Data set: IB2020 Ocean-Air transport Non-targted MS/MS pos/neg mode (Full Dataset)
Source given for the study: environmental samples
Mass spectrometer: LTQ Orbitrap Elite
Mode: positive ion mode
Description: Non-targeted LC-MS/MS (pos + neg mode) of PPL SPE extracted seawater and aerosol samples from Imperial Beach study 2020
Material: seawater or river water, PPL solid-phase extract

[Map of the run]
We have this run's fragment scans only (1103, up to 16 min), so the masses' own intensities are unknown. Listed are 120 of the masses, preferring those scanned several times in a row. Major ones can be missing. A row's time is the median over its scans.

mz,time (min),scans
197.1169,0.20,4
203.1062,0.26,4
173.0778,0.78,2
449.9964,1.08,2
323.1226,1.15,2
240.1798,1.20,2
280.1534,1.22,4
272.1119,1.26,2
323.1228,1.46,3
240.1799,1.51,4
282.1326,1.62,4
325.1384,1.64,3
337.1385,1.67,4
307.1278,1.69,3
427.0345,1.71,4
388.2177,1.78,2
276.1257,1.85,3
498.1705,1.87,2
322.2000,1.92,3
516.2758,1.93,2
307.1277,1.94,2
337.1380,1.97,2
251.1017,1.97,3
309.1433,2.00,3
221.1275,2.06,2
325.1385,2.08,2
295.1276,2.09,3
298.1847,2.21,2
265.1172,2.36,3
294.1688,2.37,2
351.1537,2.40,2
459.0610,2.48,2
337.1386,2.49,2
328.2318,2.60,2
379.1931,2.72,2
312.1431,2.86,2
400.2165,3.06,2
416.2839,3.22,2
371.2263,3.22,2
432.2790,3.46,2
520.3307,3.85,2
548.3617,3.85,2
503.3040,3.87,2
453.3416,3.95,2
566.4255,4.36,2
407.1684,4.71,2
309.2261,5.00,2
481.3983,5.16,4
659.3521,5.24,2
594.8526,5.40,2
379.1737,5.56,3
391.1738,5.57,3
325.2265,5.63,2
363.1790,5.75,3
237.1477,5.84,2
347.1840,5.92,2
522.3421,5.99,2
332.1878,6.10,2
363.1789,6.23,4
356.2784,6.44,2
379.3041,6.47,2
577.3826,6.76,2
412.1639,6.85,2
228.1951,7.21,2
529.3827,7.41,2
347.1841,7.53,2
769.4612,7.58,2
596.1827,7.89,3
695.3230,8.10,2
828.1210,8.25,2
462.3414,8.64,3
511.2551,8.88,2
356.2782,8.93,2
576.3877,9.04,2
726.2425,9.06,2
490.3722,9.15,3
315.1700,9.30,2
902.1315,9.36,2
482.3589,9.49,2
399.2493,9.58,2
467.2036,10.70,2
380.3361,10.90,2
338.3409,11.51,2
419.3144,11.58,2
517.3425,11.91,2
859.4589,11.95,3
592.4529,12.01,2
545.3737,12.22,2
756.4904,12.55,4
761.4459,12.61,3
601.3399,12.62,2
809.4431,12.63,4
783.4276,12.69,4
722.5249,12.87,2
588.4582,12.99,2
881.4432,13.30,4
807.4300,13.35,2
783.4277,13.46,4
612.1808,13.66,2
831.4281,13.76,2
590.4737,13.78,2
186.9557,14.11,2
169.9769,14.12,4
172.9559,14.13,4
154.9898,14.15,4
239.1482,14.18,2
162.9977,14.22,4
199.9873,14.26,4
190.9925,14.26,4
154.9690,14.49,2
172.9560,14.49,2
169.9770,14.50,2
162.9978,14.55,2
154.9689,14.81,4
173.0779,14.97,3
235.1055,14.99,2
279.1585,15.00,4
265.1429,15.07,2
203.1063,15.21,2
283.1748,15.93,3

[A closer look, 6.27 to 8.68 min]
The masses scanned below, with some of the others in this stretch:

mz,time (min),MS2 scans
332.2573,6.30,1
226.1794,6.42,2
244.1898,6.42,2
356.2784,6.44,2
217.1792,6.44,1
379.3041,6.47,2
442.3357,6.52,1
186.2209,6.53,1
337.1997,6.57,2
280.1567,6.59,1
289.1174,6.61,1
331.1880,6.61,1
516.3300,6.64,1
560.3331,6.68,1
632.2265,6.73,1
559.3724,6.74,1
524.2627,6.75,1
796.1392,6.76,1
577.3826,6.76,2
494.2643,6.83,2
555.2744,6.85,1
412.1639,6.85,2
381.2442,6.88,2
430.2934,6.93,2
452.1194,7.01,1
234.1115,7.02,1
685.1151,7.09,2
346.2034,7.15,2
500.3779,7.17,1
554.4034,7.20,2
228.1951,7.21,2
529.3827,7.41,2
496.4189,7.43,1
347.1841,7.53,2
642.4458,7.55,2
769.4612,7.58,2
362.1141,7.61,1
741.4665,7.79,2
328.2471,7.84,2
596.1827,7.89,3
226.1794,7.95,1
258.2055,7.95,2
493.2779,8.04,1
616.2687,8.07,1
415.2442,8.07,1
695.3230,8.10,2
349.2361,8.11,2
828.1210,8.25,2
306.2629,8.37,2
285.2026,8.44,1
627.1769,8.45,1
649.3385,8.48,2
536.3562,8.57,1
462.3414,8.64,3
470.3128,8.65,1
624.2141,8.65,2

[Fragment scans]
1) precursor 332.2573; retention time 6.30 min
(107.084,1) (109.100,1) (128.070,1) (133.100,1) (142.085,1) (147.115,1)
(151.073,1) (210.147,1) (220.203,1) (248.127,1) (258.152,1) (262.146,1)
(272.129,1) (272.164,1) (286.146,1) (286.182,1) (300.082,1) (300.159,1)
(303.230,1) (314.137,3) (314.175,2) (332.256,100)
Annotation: Ion formula probably C21H34NO2+. This scan alone may not settle the call.

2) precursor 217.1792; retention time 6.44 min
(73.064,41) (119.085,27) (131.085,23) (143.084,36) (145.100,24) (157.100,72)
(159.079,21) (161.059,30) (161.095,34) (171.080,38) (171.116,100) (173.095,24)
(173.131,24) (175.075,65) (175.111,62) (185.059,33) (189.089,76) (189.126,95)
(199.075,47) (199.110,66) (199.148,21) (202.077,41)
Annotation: Small ions: 73.064 C4H9O+.

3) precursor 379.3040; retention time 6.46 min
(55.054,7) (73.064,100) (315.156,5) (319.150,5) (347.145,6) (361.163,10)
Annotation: Ion formula probably C20H43O6+.
Possible structures for C20H42O6 [M+H]+ (probability):
  4-[4-[4-[4-(4-hydroxybutoxy)butoxy]butoxy]butoxy]butan-1-ol, OCCCCOCCCCOCCCCOCCCCOCCCCO (0.49)
  none of these (0.51)

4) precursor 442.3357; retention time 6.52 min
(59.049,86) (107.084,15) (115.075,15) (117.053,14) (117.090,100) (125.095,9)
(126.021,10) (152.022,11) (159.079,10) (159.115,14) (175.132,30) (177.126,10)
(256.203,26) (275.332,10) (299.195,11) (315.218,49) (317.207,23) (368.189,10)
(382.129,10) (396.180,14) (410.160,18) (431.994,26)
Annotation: Assigned ions: 175.132 C9H19O3+, 159.115 C12H15+, 117.090 C6H13O2+, 115.075 C6H11O2+, 107.084 C8H11+, 59.049 C3H7O+. [M+NH4]+ of C21H44O8, probably PPG (7), CC(O)COC(C)COC(C)COC(C)COC(C)COC(C)COC(C)CO. Likely class: Organooxygen compounds.
Possible structures for C21H44O8 [M+NH4]+ (probability):
  PPG (7), CC(O)COC(C)COC(C)COC(C)COC(C)COC(C)COC(C)CO (0.79)
  none of these (0.21)

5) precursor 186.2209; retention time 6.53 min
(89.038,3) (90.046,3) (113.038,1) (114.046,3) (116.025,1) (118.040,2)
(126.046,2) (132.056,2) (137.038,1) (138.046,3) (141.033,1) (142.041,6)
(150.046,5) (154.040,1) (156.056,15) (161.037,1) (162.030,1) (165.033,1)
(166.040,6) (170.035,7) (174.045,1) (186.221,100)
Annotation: Not annotated.

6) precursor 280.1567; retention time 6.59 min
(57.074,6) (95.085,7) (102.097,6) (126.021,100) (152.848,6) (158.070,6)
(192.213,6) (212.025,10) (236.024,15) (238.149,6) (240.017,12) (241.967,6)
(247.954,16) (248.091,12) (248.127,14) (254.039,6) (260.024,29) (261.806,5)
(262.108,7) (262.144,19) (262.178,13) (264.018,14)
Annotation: Composition C12H26NO4S+; not identified further. This scan alone may not settle the call.

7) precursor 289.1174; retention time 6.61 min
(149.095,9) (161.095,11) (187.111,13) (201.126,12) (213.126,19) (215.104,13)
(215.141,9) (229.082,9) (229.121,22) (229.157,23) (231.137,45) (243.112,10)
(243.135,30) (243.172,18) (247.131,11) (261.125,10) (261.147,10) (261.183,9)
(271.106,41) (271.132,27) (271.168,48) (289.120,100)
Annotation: Precursor loses H2O to 271.106, CH2O2 to 243.112. Composition C15H17N2O4+; not identified further. This scan alone may not settle the call.

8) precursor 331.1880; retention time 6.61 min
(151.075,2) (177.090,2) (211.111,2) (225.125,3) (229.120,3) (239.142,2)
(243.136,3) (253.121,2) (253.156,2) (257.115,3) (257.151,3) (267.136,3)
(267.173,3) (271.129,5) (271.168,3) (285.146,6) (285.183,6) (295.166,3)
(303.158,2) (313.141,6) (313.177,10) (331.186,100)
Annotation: Precursor loses H2O to 313.177, 2 H2O to 295.166, CH2O2 to 285.183, C2H6O to 285.146. Small ions: 151.075 C9H11O2+.

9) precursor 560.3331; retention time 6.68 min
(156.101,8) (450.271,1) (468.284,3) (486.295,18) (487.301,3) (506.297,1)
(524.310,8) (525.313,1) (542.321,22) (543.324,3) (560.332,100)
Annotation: Precursor loses H2O to 542.321, 2 H2O to 524.310. Small ions: 156.101 C8H14NO2+.

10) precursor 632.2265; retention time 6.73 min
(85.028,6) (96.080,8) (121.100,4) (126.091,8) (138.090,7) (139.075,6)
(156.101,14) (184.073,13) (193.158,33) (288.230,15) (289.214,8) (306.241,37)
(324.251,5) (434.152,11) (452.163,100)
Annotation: Precursor loses C6H12O6 to 452.163. Small ions: 156.101 C8H14NO2+, 138.090 C8H12NO+, 126.091 C7H12NO+, 96.080 C6H10N+, 85.028 C4H5O2+.

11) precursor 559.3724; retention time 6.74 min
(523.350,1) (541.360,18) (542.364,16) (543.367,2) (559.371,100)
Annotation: Precursor loses H2O to 541.360. Ion formula probably C32H51N2O6+.
Possible structures for C32H50N2O6 [M+H]+ (probability):
  CC1CC(C)CC(C)C(O)C(C#N)=CC=CCC(C2CCCC2C(=O)N2CCOCC2)OC(=O)CC(O)C(C)C1 (0.12)
  CC1(C)CC(C(CC(=O)O)NC(=O)CON=C2C=C3CCC4C(CCC5(C)C4CCC5(C)O)C3(C)CC2)CCO1 (0.04)
  none of these (0.84)

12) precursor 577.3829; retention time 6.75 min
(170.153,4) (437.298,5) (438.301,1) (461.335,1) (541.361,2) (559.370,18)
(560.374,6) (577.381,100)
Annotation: Precursor loses H2O to 559.370, 2 H2O to 541.361. Ion formula probably C32H53N2O7+.

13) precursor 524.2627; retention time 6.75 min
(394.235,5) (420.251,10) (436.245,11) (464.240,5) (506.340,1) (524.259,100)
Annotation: Precursor loses C2H4O2 to 464.240. Assigned product ions: 464.240 C28H34NO5+, 436.245 C27H34NO4+, 420.251 C27H34NO3+, 394.235 C25H32NO3+. Ion formula probably C30H38NO7+.

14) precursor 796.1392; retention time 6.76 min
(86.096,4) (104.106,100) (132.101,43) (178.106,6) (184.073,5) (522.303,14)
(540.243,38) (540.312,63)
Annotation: Small ions: 132.101 C6H14NO2+, 104.106 C5H14NO+.

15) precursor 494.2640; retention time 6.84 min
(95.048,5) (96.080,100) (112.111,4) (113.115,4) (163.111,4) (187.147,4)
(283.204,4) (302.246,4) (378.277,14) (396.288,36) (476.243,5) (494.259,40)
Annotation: Small ions: 96.080 C6H10N+, 95.048 C6H7O+.

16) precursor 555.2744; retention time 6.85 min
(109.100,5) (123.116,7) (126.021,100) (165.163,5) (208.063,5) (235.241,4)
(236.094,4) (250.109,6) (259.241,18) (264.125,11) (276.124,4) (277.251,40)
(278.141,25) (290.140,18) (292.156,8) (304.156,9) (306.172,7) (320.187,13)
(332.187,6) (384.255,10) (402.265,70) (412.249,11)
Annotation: Assigned ions: 402.265 C21H40NO4S+, 278.141 C12H24NO4S+, 277.251 C19H33O+, 126.021 C2H8NO3S+. Ion C24H47N2O8S2+, likely [M+H]+ of C24H46N2O8S2; structure open.

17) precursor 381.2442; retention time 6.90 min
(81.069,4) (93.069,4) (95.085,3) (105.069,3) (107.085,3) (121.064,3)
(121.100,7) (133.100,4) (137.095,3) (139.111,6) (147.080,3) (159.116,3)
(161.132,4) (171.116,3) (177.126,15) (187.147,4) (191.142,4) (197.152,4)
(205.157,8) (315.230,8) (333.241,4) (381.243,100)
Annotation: Candidate ion formulas, none certain: C22H37O3S+, score 0.67. Under C22H37O3S+: fragments: 315.230 C21H31O2+, 205.157 C14H21O+, 187.147 C14H19+, 177.126 C12H17O+, 139.111 C9H15O+, 121.100 C9H13+.

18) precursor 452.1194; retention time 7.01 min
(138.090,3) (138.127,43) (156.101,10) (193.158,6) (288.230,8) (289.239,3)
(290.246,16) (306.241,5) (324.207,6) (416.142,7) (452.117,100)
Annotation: Precursor loses HCl to 416.142. Small ions: 156.101 C8H14NO2+, 138.127 C9H16N+, 138.090 C8H12NO+.

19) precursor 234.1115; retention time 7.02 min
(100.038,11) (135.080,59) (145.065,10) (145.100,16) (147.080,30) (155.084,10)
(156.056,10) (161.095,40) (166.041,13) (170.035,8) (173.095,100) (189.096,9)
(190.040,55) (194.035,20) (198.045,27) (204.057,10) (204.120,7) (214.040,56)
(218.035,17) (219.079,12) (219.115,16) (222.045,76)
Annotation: Ion C13H16NO3+, likely [M+H]+ of C13H15NO3; structure open.

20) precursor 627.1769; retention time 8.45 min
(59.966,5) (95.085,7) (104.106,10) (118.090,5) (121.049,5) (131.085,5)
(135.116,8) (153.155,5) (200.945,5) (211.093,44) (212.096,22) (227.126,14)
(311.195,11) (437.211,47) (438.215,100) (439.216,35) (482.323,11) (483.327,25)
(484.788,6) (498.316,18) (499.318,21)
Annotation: Small ions: 135.116 C10H15+, 131.085 C10H11+, 121.049 C4H9O4+, 104.106 C5H14NO+, 95.085 C7H11+.

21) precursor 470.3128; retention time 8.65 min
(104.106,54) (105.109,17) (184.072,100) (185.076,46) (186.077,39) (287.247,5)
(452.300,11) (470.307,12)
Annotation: Precursor loses H2O to 452.300. Small ions: 104.106 C5H14NO+.

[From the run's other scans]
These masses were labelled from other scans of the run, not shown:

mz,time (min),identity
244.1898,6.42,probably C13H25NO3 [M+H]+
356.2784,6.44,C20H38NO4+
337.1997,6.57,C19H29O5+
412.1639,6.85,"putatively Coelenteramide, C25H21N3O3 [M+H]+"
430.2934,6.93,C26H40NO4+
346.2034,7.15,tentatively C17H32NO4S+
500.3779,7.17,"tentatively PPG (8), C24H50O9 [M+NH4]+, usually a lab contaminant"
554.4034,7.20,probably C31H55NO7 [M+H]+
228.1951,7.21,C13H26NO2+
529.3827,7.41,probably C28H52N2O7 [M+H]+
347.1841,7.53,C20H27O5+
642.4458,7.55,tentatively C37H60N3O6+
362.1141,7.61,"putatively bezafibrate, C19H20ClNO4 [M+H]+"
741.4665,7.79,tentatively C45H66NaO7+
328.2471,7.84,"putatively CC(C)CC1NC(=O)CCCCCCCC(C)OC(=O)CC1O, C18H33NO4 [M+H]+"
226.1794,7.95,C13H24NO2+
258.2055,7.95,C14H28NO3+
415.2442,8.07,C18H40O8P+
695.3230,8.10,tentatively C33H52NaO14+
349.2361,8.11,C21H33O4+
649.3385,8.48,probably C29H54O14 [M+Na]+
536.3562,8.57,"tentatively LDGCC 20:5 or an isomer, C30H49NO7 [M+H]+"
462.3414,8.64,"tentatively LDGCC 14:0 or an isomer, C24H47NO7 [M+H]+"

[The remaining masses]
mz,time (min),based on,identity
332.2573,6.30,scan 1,tentatively C21H34NO2+
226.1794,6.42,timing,probably [M+H-H2O]+ of the molecule that gives 244.1898 (C13H25NO3)
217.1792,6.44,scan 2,no label
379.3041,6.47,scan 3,tentatively C20H43O6+
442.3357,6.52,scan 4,"likely PPG (7), C21H44O8 [M+NH4]+, usually a lab contaminant"
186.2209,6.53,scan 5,no label
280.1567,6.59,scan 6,probably C12H26NO4S+
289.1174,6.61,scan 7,probably C15H17N2O4+
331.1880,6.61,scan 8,no label
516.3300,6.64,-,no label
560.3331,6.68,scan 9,no label
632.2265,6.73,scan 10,no label
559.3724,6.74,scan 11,tentatively C32H51N2O6+
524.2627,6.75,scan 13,tentatively C30H38NO7+
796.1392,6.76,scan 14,no label
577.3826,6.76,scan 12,tentatively C32H53N2O7+
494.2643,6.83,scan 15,no label
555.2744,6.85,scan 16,probably C24H46N2O8S2 [M+H]+
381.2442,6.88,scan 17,no label
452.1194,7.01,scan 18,no label
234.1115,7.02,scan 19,probably C13H15NO3 [M+H]+
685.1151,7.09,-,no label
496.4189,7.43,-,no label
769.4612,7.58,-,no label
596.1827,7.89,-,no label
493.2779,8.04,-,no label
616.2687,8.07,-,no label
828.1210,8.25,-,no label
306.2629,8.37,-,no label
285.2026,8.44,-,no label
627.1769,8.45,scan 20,no label
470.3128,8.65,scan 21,no label
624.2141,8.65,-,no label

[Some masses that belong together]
- At 6.42 min, 2 masses probably come from one molecule, C13H25NO3: 244.1898 [M+H]+ and 226.1794 [M+H-H2O]+.